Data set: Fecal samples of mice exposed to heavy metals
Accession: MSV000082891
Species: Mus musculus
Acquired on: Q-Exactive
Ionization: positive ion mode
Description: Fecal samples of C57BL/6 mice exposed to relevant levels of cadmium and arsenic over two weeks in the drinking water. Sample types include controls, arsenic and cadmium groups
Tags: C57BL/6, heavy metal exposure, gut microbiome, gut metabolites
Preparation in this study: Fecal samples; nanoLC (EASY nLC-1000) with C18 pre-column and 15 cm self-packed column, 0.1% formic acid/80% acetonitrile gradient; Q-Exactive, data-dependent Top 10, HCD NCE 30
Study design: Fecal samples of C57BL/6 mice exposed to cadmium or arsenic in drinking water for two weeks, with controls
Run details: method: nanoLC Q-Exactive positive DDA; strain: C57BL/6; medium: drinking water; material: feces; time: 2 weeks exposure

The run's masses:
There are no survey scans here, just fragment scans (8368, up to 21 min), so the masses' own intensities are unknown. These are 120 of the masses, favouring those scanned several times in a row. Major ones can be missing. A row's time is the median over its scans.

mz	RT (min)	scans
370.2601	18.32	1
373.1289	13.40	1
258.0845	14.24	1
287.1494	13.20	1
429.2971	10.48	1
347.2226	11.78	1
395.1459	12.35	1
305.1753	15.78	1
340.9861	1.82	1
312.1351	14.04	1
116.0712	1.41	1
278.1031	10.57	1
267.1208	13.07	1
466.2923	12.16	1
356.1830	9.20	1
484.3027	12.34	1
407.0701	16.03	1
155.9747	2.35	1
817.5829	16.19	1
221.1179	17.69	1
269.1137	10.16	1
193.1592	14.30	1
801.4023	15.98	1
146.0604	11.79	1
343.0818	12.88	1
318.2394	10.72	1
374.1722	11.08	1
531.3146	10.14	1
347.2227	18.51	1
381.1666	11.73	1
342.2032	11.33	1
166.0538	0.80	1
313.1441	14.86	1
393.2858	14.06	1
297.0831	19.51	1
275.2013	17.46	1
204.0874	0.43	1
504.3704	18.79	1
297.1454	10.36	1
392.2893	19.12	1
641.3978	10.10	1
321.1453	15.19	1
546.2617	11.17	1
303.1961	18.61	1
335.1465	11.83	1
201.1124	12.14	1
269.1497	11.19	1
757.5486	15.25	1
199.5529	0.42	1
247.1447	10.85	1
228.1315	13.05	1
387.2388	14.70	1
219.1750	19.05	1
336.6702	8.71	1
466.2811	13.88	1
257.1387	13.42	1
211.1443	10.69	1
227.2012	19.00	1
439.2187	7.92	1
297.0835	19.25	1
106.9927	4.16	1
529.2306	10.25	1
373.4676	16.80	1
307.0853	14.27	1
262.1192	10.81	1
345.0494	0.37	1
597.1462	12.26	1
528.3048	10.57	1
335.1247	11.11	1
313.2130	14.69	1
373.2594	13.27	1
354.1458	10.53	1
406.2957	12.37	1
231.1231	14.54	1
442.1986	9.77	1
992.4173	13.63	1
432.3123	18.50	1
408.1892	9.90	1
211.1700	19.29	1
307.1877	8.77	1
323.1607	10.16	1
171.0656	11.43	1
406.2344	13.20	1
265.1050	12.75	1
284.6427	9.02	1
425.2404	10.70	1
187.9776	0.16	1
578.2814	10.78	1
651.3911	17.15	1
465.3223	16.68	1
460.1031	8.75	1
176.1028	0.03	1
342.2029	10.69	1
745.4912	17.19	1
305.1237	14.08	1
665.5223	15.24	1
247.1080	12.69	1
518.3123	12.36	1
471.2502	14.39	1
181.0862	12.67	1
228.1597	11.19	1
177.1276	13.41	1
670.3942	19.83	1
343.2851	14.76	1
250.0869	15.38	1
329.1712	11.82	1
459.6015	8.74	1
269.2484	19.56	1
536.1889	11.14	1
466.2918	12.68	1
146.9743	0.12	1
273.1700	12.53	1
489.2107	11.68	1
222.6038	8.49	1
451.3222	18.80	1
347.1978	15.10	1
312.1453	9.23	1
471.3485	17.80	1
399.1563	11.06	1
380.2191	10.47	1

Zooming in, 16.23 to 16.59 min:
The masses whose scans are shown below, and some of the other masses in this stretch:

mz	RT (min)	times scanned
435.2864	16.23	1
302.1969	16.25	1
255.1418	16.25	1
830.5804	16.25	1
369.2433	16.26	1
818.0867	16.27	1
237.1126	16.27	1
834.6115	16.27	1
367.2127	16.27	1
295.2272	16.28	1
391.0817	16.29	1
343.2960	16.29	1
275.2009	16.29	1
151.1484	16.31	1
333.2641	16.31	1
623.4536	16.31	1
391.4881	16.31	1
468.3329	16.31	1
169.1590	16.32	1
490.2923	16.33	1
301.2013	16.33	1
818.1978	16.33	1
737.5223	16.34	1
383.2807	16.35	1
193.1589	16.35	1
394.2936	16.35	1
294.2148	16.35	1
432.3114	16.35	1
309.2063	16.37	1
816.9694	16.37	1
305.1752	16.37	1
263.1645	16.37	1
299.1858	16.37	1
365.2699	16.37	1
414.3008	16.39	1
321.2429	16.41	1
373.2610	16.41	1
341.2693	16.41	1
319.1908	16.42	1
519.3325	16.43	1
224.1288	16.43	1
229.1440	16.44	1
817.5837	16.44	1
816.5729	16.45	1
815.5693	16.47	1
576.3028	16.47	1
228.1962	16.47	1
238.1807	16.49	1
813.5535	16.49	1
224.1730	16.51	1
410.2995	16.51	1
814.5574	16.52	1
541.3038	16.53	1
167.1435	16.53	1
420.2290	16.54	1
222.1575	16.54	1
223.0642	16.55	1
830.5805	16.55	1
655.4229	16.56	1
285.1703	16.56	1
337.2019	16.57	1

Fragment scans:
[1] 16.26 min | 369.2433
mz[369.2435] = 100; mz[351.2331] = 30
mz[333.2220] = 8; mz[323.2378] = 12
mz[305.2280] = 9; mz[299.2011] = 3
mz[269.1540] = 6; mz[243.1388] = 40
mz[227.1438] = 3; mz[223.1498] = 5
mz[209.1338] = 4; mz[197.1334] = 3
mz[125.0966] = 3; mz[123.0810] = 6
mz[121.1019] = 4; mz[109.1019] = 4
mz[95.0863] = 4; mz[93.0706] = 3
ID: Composition C24H33O3+; not identified further. Likely class: Steroids and steroid derivatives. Possibly formed in the source.
Peaks:
  93.0706: C7H9+
  95.0863: C7H11+
  109.1019: C8H13+
  121.1019: C9H13+
  123.0810: C8H11O+
  125.0966: C8H13O+
  197.1334: C15H17+
  209.1338: C16H17+
  223.1498: C17H19+
  227.1438: C16H19O+
  243.1388: C16H19O2+
  269.1540: C18H21O2+
  299.2011: C20H27O2+
  305.2280: C23H29+
  323.2378: C23H31O+
  333.2220: C24H29O+
  351.2331: C24H31O2+
  369.2435: C24H33O3+ (precursor)

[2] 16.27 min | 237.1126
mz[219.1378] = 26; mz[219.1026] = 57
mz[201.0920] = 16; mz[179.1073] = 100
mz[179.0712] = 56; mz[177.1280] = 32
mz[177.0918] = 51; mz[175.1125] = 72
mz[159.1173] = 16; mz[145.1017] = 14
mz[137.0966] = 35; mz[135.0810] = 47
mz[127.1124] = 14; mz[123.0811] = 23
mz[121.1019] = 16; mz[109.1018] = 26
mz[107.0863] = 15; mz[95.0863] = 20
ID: Composition C13H17O4+; not identified further.
Peaks:
  95.0863: C7H11+
  107.0863: C8H11+
  109.1018: C8H13+
  121.1019: C9H13+
  123.0811: C8H11O+
  135.0810: C9H11O+
  137.0966: C9H13O+
  145.1017: C11H13+
  159.1173: C12H15+
  175.1125: C12H15O+
  177.0918: C11H13O2+
  179.0712: C10H11O3+
  179.1073: C11H15O2+
  201.0920: C13H13O2+
  219.1026: C13H15O3+

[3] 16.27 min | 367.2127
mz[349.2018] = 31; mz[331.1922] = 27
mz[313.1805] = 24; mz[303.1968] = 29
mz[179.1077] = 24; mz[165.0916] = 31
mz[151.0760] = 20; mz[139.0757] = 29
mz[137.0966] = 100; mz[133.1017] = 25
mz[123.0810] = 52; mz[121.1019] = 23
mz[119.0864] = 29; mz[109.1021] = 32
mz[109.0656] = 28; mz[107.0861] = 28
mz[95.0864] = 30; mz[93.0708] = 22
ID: Ion formula probably C20H31O6+.
Peaks:
  93.0708: C7H9+
  95.0864: C7H11+
  107.0861: C8H11+
  109.0656: C7H9O+
  109.1021: C8H13+
  119.0864: C9H11+
  121.1019: C9H13+
  123.0810: C8H11O+
  133.1017: C10H13+
  137.0966: C9H13O+
  139.0757: C8H11O2+
  151.0760: C9H11O2+
  165.0916: C10H13O2+
  179.1077: C11H15O2+
  303.1968: C19H27O3+
  313.1805: C20H25O3+
  331.1922: C20H27O4+
  349.2018: C20H29O5+

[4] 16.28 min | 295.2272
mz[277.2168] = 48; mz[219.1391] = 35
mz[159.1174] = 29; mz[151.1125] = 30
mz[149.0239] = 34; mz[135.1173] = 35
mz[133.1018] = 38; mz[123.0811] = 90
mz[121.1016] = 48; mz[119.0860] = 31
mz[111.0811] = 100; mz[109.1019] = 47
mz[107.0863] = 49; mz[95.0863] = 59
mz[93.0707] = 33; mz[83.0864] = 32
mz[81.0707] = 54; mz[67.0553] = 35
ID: Composition C18H31O3+; not identified further.
Peaks:
  67.0553: C5H7+
  81.0707: C6H9+
  83.0864: C6H11+
  93.0707: C7H9+
  95.0863: C7H11+
  107.0863: C8H11+
  109.1019: C8H13+
  111.0811: C7H11O+
  119.0860: C9H11+
  121.1016: C9H13+
  123.0811: C8H11O+
  133.1018: C10H13+
  135.1173: C10H15+
  151.1125: C10H15O+
  159.1174: C12H15+
  277.2168: C18H29O2+

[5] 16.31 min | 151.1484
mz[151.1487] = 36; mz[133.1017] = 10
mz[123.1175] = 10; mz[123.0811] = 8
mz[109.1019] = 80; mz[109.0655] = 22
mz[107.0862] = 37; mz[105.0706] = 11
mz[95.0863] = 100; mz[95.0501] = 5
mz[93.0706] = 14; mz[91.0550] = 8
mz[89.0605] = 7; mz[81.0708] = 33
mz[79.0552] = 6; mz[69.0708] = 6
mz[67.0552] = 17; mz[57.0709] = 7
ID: Composition C11H19+; not identified further.
Peaks:
  57.0709: C4H9+
  67.0552: C5H7+
  69.0708: C5H9+
  79.0552: C6H7+
  81.0708: C6H9+
  93.0706: C7H9+
  95.0863: C7H11+
  107.0862: C8H11+
  109.1019: C8H13+
  123.1175: C9H15+
  151.1487: C11H19+ (precursor)

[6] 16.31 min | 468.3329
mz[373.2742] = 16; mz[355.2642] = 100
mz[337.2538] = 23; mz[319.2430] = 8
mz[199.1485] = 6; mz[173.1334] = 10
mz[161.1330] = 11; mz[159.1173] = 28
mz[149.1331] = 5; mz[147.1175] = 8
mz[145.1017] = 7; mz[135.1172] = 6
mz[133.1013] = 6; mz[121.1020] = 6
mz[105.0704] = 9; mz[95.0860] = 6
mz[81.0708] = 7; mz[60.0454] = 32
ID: Composition C26H46NO6+; not identified further.
Peaks:
  81.0708: C6H9+
  95.0860: C7H11+
  105.0704: C8H9+
  121.1020: C9H13+
  133.1013: C10H13+
  135.1172: C10H15+
  145.1017: C11H13+
  147.1175: C11H15+
  149.1331: C11H17+
  159.1173: C12H15+
  161.1330: C12H17+
  173.1334: C13H17+
  199.1485: C15H19+
  319.2430: C24H31+
  337.2538: C24H33O+
  355.2642: C24H35O2+
  373.2742: C24H37O3+

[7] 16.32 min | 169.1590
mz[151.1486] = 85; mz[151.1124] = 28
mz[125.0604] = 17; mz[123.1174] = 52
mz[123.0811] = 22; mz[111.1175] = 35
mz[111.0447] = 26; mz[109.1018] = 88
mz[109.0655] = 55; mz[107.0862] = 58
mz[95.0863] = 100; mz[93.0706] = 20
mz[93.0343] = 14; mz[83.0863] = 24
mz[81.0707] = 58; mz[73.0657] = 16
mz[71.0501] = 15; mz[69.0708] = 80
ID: Composition C11H21O+; not identified further.
Peaks:
  69.0708: C5H9+
  71.0501: C4H7O+
  73.0657: C4H9O+
  81.0707: C6H9+
  83.0863: C6H11+
  95.0863: C7H11+
  107.0862: C8H11+
  109.1018: C8H13+
  111.1175: C8H15+
  123.1174: C9H15+
  151.1486: C11H19+

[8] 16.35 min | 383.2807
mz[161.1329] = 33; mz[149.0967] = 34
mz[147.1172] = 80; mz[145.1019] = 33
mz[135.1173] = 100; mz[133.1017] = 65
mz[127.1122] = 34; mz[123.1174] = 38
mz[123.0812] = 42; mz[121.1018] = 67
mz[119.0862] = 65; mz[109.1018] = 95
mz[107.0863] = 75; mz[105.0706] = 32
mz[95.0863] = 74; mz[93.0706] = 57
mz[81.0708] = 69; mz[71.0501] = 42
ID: Ion C22H39O5+, likely [M+H]+ of C22H38O5; structure open.
Peaks:
  71.0501: C4H7O+
  81.0708: C6H9+
  93.0706: C7H9+
  95.0863: C7H11+
  105.0706: C8H9+
  107.0863: C8H11+
  109.1018: C8H13+
  119.0862: C9H11+
  121.1018: C9H13+
  123.0812: C8H11O+
  123.1174: C9H15+
  127.1122: C8H15O+
  133.1017: C10H13+
  135.1173: C10H15+
  145.1019: C11H13+
  147.1172: C11H15+
  149.0967: C10H13O+
  161.1329: C12H17+

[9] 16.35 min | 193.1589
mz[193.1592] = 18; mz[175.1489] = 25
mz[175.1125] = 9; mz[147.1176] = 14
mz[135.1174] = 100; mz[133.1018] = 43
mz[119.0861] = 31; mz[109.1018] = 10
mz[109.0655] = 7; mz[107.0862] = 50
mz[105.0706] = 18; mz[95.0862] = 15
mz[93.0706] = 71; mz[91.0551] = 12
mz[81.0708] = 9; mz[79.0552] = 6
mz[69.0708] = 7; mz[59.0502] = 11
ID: Composition C13H21O+; not identified further.
Peaks:
  59.0502: C3H7O+
  69.0708: C5H9+
  79.0552: C6H7+
  81.0708: C6H9+
  91.0551: C7H7+
  93.0706: C7H9+
  95.0862: C7H11+
  105.0706: C8H9+
  107.0862: C8H11+
  109.0655: C7H9O+
  109.1018: C8H13+
  119.0861: C9H11+
  133.1018: C10H13+
  135.1174: C10H15+
  147.1176: C11H15+
  175.1489: C13H19+
  193.1592: C13H21O+ (precursor)

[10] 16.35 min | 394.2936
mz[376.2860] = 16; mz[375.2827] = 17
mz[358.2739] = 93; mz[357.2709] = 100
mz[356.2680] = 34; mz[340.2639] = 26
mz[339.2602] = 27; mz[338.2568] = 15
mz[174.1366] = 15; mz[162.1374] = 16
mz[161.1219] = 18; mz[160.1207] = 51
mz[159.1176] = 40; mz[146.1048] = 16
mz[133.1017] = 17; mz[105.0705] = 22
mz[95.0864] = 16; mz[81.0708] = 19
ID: Neutral losses: 2 H2O to 358.2739, 3 H2O to 340.2639. Low-mass fragments fit 159.1176 C12H15+, 133.1017 C10H13+, 105.0705 C8H9+, 95.0864 C7H11+, 81.0708 C6H9+.

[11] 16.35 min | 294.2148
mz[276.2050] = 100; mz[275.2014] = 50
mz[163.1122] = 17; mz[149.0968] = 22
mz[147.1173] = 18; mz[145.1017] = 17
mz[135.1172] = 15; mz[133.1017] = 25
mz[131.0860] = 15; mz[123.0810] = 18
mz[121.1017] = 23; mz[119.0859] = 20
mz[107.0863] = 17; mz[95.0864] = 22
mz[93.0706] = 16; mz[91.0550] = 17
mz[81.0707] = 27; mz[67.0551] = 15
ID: Composition C18H29O3+; not identified further. What was isolated is the M+1 isotope of that ion.

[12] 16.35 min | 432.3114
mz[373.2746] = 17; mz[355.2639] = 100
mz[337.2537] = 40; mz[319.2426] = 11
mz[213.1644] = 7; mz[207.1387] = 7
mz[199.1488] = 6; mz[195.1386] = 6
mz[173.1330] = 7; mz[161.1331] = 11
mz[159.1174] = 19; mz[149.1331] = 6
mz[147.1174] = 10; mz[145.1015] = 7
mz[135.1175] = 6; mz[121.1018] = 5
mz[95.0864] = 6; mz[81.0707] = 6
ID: Composition C26H42NO4+; not identified further.
Peaks:
  81.0707: C6H9+
  95.0864: C7H11+
  121.1018: C9H13+
  135.1175: C10H15+
  145.1015: C11H13+
  147.1174: C11H15+
  149.1331: C11H17+
  159.1174: C12H15+
  161.1331: C12H17+
  173.1330: C13H17+
  195.1386: C12H19O2+
  199.1488: C15H19+
  207.1387: C13H19O2+
  213.1644: C16H21+
  319.2426: C24H31+
  337.2537: C24H33O+
  355.2639: C24H35O2+
  373.2746: C24H37O3+

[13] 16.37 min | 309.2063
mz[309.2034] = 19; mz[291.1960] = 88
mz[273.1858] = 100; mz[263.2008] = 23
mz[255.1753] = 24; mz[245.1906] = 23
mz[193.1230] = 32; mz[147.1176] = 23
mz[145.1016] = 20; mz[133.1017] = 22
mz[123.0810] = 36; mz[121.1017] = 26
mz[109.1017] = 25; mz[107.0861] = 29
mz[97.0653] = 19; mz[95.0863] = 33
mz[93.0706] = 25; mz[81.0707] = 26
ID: Composition C18H29O4+; not identified further.
Peaks:
  81.0707: C6H9+
  93.0706: C7H9+
  95.0863: C7H11+
  97.0653: C6H9O+
  107.0861: C8H11+
  109.1017: C8H13+
  121.1017: C9H13+
  123.0810: C8H11O+
  133.1017: C10H13+
  145.1016: C11H13+
  147.1176: C11H15+
  193.1230: C12H17O2+
  245.1906: C17H25O+
  255.1753: C18H23O+
  263.2008: C17H27O2+
  273.1858: C18H25O2+
  291.1960: C18H27O3+

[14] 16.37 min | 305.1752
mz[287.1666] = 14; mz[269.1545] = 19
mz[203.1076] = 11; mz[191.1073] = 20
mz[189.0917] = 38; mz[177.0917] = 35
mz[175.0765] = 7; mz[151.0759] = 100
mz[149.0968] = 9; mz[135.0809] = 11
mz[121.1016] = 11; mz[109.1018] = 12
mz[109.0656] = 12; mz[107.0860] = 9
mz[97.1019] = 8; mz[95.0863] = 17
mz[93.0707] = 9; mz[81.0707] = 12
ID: Composition C18H25O4+; not identified further.
Peaks:
  81.0707: C6H9+
  93.0707: C7H9+
  95.0863: C7H11+
  97.1019: C7H13+
  107.0860: C8H11+
  109.0656: C7H9O+
  109.1018: C8H13+
  121.1016: C9H13+
  135.0809: C9H11O+
  149.0968: C10H13O+
  151.0759: C9H11O2+
  175.0765: C11H11O2+
  177.0917: C11H13O2+
  189.0917: C12H13O2+
  191.1073: C12H15O2+
  203.1076: C13H15O2+
  269.1545: C18H21O2+
  287.1666: C18H23O3+

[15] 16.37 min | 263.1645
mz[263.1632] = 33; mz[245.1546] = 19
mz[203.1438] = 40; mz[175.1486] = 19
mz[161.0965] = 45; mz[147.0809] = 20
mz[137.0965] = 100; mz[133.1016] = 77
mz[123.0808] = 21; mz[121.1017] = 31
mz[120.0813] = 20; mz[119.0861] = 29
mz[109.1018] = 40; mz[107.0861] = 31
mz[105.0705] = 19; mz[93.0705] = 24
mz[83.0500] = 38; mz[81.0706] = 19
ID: Precursor ion composition C16H23O3+; no structure assigned.
Peaks:
  81.0706: C6H9+
  83.0500: C5H7O+
  93.0705: C7H9+
  105.0705: C8H9+
  107.0861: C8H11+
  109.1018: C8H13+
  119.0861: C9H11+
  121.1017: C9H13+
  123.0808: C8H11O+
  133.1016: C10H13+
  137.0965: C9H13O+
  147.0809: C10H11O+
  161.0965: C11H13O+
  175.1486: C13H19+
  203.1438: C14H19O+
  245.1546: C16H21O2+
  263.1632: C16H23O3+ (precursor)

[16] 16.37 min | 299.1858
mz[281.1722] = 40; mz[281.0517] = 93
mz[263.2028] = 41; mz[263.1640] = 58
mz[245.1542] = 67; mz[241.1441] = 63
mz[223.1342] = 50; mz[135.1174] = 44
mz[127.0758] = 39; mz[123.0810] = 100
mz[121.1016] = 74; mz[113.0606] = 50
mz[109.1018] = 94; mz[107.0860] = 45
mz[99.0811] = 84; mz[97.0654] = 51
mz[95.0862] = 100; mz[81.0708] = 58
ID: Ion C16H27O5+, likely [M+H]+ of C16H26O5; structure open.
Candidates for C16H26O5 [M+H]+, with the chance of each:
  CC1CCC2(C)C(C)C(O)OC3OC4(C)CCC1C32OO4 0.09
  CC1CCC2C(C)C(O)OC3OC4(C)CCC1C32COO4 0.03
  CC1CCC2C(C)C(CO)OC3OC4(C)CCC1C32OO4 0.03
  something else 0.85
Peaks:
  81.0708: C6H9+
  95.0862: C7H11+
  97.0654: C6H9O+
  99.0811: C6H11O+
  107.0860: C8H11+
  109.1018: C8H13+
  113.0606: C6H9O2+
  121.1016: C9H13+
  123.0810: C8H11O+
  127.0758: C7H11O2+
  135.1174: C10H15+
  223.1342: C13H19O3+
  241.1441: C13H21O4+
  245.1542: C16H21O2+

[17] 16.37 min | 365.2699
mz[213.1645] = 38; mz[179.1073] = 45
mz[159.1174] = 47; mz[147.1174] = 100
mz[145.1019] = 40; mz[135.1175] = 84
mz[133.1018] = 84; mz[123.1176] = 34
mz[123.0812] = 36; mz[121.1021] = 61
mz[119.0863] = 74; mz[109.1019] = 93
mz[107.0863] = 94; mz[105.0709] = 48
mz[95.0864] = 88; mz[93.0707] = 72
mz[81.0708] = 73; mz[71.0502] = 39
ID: Elutes with scan 8, and the two masses fit one molecule, C22H38O5, as [M+H]+ there and [M+H-H2O]+ here. So this ion is probably C22H37O4+.
Peaks:
  71.0502: C4H7O+
  81.0708: C6H9+
  93.0707: C7H9+
  95.0864: C7H11+
  105.0709: C8H9+
  107.0863: C8H11+
  109.1019: C8H13+
  119.0863: C9H11+
  121.1021: C9H13+
  123.0812: C8H11O+
  123.1176: C9H15+
  133.1018: C10H13+
  135.1175: C10H15+
  145.1019: C11H13+
  147.1174: C11H15+
  159.1174: C12H15+
  179.1073: C11H15O2+

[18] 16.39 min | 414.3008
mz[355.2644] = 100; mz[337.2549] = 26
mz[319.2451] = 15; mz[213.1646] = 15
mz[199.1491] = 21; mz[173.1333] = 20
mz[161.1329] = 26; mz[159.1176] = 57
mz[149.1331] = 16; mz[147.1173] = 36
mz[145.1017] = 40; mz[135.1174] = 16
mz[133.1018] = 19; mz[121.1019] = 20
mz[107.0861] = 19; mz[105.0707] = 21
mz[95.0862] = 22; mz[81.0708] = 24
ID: [M+H-2H2O]+ of C26H43NO5; a weak lead is Glycoursodeoxycholic acid, CC(CCC(=O)NCC(=O)O)C1CCC2C3C(O)CC4CC(O)CCC4(C)C3CCC12C or something close to it.
Candidates, with the chance of each:
  Glycoursodeoxycholic acid, CC(CCC(=O)NCC(=O)O)C1CCC2C3C(O)CC4CC(O)CCC4(C)C3CCC12C as [M+H-2H2O]+ 0.10
  Glycohyodeoxycholic acid, CC(CCC(=O)NCC(=O)O)C1CCC2C3CC(O)C4CC(O)CCC4(C)C3CCC12C as [M+H-2H2O]+ 0.08
  CC(CCC(=O)O)C1CCC2C3C(O)CC4CC(OC(=O)CN)CCC4(C)C3CCC12C as [M+H-2H2O]+ 0.07
  CC(CCC(=O)NCC(=O)O)C1CCC2C3CC=C4CC(O)CCC4(C)C3CCC12C as [M+H-H2O]+ 0.04
  something else 0.71
Peaks:
  81.0708: C6H9+
  95.0862: C7H11+
  105.0707: C8H9+
  107.0861: C8H11+
  121.1019: C9H13+
  133.1018: C10H13+
  135.1174: C10H15+
  145.1017: C11H13+
  147.1173: C11H15+
  149.1331: C11H17+
  159.1176: C12H15+
  161.1329: C12H17+
  173.1333: C13H17+
  199.1491: C15H19+
  213.1646: C16H21+
  319.2451: C24H31+
  337.2549: C24H33O+
  355.2644: C24H35O2+

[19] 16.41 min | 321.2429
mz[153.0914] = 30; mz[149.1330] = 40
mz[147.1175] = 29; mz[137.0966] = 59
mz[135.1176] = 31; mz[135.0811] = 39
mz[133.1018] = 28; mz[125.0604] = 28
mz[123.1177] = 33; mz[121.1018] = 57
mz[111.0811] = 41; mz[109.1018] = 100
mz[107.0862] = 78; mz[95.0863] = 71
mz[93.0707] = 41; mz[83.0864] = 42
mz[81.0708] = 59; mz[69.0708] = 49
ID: Composition C20H33O3+; not identified further.
Peaks:
  69.0708: C5H9+
  81.0708: C6H9+
  83.0864: C6H11+
  93.0707: C7H9+
  95.0863: C7H11+
  107.0862: C8H11+
  109.1018: C8H13+
  111.0811: C7H11O+
  121.1018: C9H13+
  123.1177: C9H15+
  125.0604: C7H9O2+
  133.1018: C10H13+
  135.0811: C9H11O+
  135.1176: C10H15+
  137.0966: C9H13O+
  147.1175: C11H15+
  149.1330: C11H17+
  153.0914: C9H13O2+

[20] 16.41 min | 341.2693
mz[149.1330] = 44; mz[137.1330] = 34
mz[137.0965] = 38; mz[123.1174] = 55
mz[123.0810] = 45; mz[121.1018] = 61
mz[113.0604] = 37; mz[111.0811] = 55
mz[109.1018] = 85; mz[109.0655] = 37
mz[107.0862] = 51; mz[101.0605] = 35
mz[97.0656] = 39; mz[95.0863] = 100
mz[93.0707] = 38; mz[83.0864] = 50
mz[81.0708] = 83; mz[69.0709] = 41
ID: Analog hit: FA 18:1;O2 | [M+H-H2O]+ | delta +44.0262 | +C2H4O. (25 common, 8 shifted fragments) That gives C20H37O4+. Treat the relationship as a lead only.
Peaks:
  69.0709: C5H9+
  81.0708: C6H9+
  83.0864: C6H11+
  93.0707: C7H9+
  95.0863: C7H11+
  97.0656: C6H9O+
  101.0605: C5H9O2+
  107.0862: C8H11+
  109.1018: C8H13+
  111.0811: C7H11O+
  113.0604: C6H9O2+
  121.1018: C9H13+
  123.0810: C8H11O+
  123.1174: C9H15+
  137.0965: C9H13O+
  137.1330: C10H17+
  149.1330: C11H17+

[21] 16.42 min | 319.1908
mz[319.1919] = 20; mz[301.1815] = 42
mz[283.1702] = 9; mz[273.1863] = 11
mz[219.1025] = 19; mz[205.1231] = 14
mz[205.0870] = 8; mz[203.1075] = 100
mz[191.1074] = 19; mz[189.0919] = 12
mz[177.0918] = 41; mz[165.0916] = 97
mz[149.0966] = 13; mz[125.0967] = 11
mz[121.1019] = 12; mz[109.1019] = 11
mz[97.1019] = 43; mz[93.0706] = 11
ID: Composition C19H27O4+; not identified further.
Peaks:
  93.0706: C7H9+
  97.1019: C7H13+
  109.1019: C8H13+
  121.1019: C9H13+
  125.0967: C8H13O+
  149.0966: C10H13O+
  165.0916: C10H13O2+
  177.0918: C11H13O2+
  189.0919: C12H13O2+
  191.1074: C12H15O2+
  203.1075: C13H15O2+
  205.0870: C12H13O3+
  205.1231: C13H17O2+
  219.1025: C13H15O3+
  273.1863: C18H25O2+
  283.1702: C19H23O2+
  301.1815: C19H25O3+
  319.1919: C19H27O4+ (precursor)

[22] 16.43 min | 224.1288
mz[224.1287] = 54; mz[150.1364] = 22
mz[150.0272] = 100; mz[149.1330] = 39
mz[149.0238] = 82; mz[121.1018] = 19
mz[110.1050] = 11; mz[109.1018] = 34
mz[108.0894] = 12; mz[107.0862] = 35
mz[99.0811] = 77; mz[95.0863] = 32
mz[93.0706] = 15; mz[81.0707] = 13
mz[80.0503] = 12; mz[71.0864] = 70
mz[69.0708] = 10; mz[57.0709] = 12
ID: Ion formula probably C12H18NO3+.
Peaks:
  57.0709: C4H9+
  69.0708: C5H9+
  71.0864: C5H11+
  80.0503: C5H6N+
  81.0707: C6H9+
  93.0706: C7H9+
  95.0863: C7H11+
  99.0811: C6H11O+
  107.0862: C8H11+
  109.1018: C8H13+
  121.1018: C9H13+
  149.1330: C11H17+
  224.1287: C12H18NO3+ (precursor)

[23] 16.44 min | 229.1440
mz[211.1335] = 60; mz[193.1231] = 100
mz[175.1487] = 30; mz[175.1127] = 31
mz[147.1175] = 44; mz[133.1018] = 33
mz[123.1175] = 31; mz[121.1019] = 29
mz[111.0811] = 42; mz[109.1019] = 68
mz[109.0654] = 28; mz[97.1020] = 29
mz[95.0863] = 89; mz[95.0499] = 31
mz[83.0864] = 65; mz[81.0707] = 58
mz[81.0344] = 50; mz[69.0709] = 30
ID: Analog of Brassylic acid (O=C(O)CCCCCCCCCCCC(=O)O); mass difference -16.0313, -CH4. 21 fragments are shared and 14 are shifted. So [M+H]+ of C12H20O4. The scaffold is a hypothesis.
Peaks:
  69.0709: C5H9+
  81.0344: C5H5O+
  81.0707: C6H9+
  83.0864: C6H11+
  95.0499: C6H7O+
  95.0863: C7H11+
  97.1020: C7H13+
  109.0654: C7H9O+
  109.1019: C8H13+
  111.0811: C7H11O+
  121.1019: C9H13+
  123.1175: C9H15+
  133.1018: C10H13+
  147.1175: C11H15+
  175.1127: C12H15O+
  193.1231: C12H17O2+
  211.1335: C12H19O3+

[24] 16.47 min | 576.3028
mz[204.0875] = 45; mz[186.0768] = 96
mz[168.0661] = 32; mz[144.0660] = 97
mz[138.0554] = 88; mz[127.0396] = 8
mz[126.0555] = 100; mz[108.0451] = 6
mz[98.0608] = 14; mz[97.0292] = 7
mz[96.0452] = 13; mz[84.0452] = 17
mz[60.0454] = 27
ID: Ion formula probably C27H46NO12+.
Peaks:
  60.0454: C2H6NO+
  84.0452: C4H6NO+
  96.0452: C5H6NO+
  97.0292: C5H5O2+
  98.0608: C5H8NO+
  108.0451: C6H6NO+
  126.0555: C6H8NO2+
  127.0396: C6H7O3+
  138.0554: C7H8NO2+
  144.0660: C6H10NO3+
  168.0661: C8H10NO3+
  186.0768: C8H12NO4+
  204.0875: C8H14NO5+

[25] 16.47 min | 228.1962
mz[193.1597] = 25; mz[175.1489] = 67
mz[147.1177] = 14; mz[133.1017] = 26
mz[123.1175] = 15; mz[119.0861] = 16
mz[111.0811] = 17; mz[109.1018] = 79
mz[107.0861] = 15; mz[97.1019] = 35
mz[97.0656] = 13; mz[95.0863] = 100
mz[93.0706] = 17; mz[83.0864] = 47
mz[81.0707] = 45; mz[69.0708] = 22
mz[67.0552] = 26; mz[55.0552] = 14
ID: Composition C13H26NO2+; not identified further. Likely class: Fatty Acyls.
Peaks:
  55.0552: C4H7+
  67.0552: C5H7+
  69.0708: C5H9+
  81.0707: C6H9+
  83.0864: C6H11+
  93.0706: C7H9+
  95.0863: C7H11+
  97.0656: C6H9O+
  97.1019: C7H13+
  107.0861: C8H11+
  109.1018: C8H13+
  111.0811: C7H11O+
  119.0861: C9H11+
  123.1175: C9H15+
  133.1017: C10H13+
  147.1177: C11H15+
  175.1489: C13H19+
  193.1597: C13H21O+

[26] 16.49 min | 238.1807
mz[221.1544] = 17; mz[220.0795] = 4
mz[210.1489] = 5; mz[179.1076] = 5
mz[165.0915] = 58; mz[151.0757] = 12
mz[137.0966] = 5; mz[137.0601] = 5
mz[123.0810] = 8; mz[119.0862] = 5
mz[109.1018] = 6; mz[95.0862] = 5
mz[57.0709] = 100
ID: Composition C14H24NO2+; not identified further.
Candidates for C14H20O2 [M+NH4]+, with the chance of each:
  2,6-Di-tert-butyl-1,4-benzoquinone, CC(C)(C)C1=CC(=O)C=C(C(C)(C)C)C1=O 0.44
  CC(C)(C)C1=CC(=O)C(C(C)(C)C)=CC1=O 0.12
  something else 0.44
Peaks:
  57.0709: C4H9+
  95.0862: C7H11+
  109.1018: C8H13+
  119.0862: C9H11+
  123.0810: C8H11O+
  137.0601: C8H9O2+
  137.0966: C9H13O+
  151.0757: C9H11O2+
  165.0915: C10H13O2+
  179.1076: C11H15O2+
  221.1544: C14H21O2+

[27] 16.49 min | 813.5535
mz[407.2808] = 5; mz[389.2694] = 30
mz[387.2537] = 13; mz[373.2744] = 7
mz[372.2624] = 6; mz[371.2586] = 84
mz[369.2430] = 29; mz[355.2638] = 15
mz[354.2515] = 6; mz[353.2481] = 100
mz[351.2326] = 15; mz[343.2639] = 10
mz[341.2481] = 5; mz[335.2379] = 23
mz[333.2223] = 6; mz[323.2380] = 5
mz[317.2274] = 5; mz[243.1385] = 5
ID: Composition C48H77O10+; not identified further.
Peaks:
  243.1385: C16H19O2+
  317.2274: C24H29+
  323.2380: C23H31O+
  333.2223: C24H29O+
  335.2379: C24H31O+
  341.2481: C23H33O2+
  343.2639: C23H35O2+
  351.2326: C24H31O2+
  353.2481: C24H33O2+
  355.2638: C24H35O2+
  369.2430: C24H33O3+
  371.2586: C24H35O3+
  373.2744: C24H37O3+
  387.2537: C24H35O4+
  389.2694: C24H37O4+
  407.2808: C24H39O5+

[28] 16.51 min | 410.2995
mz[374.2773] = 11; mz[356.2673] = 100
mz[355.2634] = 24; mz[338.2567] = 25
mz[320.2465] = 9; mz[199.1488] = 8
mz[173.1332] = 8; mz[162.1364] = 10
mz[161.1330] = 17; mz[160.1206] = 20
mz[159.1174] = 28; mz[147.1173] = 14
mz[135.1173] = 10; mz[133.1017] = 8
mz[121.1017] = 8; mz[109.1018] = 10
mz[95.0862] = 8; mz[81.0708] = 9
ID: Low-mass fragments fit 173.1332 C13H17+, 161.1330 C12H17+, 159.1174 C12H15+, 147.1173 C11H15+, 135.1173 C10H15+, 133.1017 C10H13+, 121.1017 C9H13+, 109.1018 C8H13+, 95.0862 C7H11+, 81.0708 C6H9+.

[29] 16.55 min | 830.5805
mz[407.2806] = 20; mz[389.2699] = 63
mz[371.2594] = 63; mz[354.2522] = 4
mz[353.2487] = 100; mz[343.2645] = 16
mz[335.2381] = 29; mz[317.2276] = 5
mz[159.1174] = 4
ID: [2M+NH4]+ of C24H38O5; a weak lead is CC(CCC(=O)O)C1CCC2C3C(=O)C(O)C4CC(O)CCC4(C)C3CCC12C or something close to it. This ion alone may not settle the call.
Peaks:
  159.1174: C12H15+
  317.2276: C24H29+
  335.2381: C24H31O+
  343.2645: C23H35O2+
  353.2487: C24H33O2+
  371.2594: C24H35O3+
  389.2699: C24H37O4+
  407.2806: C24H39O5+

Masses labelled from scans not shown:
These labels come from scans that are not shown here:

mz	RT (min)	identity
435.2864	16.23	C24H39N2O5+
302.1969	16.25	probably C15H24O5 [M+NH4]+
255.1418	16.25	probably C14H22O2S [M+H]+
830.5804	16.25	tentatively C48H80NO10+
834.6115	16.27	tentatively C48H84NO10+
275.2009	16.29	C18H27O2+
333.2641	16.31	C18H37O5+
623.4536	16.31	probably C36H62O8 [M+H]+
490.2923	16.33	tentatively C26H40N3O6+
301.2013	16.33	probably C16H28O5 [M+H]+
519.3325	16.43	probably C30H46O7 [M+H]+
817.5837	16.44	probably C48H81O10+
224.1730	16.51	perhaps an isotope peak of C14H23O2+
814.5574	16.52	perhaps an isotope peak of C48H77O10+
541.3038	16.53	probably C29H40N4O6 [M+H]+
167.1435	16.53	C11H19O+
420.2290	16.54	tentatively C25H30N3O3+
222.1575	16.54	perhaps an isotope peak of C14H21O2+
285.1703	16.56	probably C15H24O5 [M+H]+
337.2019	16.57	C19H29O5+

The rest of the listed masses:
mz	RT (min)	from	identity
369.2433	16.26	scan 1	C24H33O3+
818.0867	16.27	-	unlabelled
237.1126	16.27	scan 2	C13H17O4+
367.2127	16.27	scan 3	tentatively C20H31O6+
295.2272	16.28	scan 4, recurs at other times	C18H31O3+ (perhaps background, or a peak's tail)
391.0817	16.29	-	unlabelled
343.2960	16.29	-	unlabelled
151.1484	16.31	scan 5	C11H19+
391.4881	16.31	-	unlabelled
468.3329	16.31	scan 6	C26H46NO6+
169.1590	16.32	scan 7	C11H21O+
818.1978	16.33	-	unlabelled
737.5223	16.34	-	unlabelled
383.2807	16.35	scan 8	probably C22H38O5 [M+H]+
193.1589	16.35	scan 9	C13H21O+
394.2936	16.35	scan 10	unlabelled
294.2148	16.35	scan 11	perhaps an isotope peak of C18H29O3+
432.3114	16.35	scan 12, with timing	probably [M+H-H2O]+ of the molecule that gives 414.3008 (tentatively Glycoursodeoxycholic acid or an isomer)
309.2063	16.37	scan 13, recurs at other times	C18H29O4+ (perhaps background, or a peak's tail)
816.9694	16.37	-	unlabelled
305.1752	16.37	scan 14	C18H25O4+
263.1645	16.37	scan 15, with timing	probably [M+H-2H2O]+ of the molecule that gives 299.1858 (C16H26O5)
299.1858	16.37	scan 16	probably C16H26O5 [M+H]+
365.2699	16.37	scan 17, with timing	probably [M+H-H2O]+ of the molecule that gives 383.2807 (C22H38O5)
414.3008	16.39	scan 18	tentatively Glycoursodeoxycholic acid or an isomer, C26H43NO5 [M+H-2H2O]+
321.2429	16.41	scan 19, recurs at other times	C20H33O3+ (perhaps background, or a peak's tail)
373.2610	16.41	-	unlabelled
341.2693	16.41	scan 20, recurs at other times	C20H37O4+ (perhaps background, or a peak's tail)
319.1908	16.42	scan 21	C19H27O4+
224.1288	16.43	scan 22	tentatively C12H18NO3+
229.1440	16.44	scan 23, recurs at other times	probably C12H20O4 [M+H]+ (perhaps background, or a peak's tail)
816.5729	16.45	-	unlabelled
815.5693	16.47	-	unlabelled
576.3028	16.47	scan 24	tentatively C27H46NO12+
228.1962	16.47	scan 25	C13H26NO2+
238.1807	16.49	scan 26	C14H24NO2+
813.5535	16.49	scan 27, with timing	probably [2M+H]+ of the molecule that gives 830.5805 (C24H38O5)
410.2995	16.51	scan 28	unlabelled
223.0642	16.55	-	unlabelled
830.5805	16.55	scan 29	tentatively CC(CCC(=O)O)C1CCC2C3C(=O)C(O)C4CC(O)CCC4(C)C3CCC12C or an isomer, C24H38O5 [2M+NH4]+
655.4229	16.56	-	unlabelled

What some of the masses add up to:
- At 16.35 min, 2 masses probably come from one molecule, C22H38O5: 383.2807 [M+H]+ and 365.2699 [M+H-H2O]+.
- At 16.37 min, 2 masses probably come from one molecule, C16H26O5: 299.1858 [M+H]+ and 263.1645 [M+H-2H2O]+.
- At 16.39 min, 2 masses probably come from one molecule, tentatively Glycoursodeoxycholic acid or an isomer (C26H43NO5): 414.3008 [M+H-2H2O]+ and 432.3114 [M+H-H2O]+.
- At 16.55 min, 2 masses probably come from one molecule, tentatively CC(CCC(=O)O)C1CCC2C3C(=O)C(O)C4CC(O)CCC4(C)C3CCC12C or an isomer (C24H38O5): 830.5805 [2M+NH4]+ and 813.5535 [2M+H]+.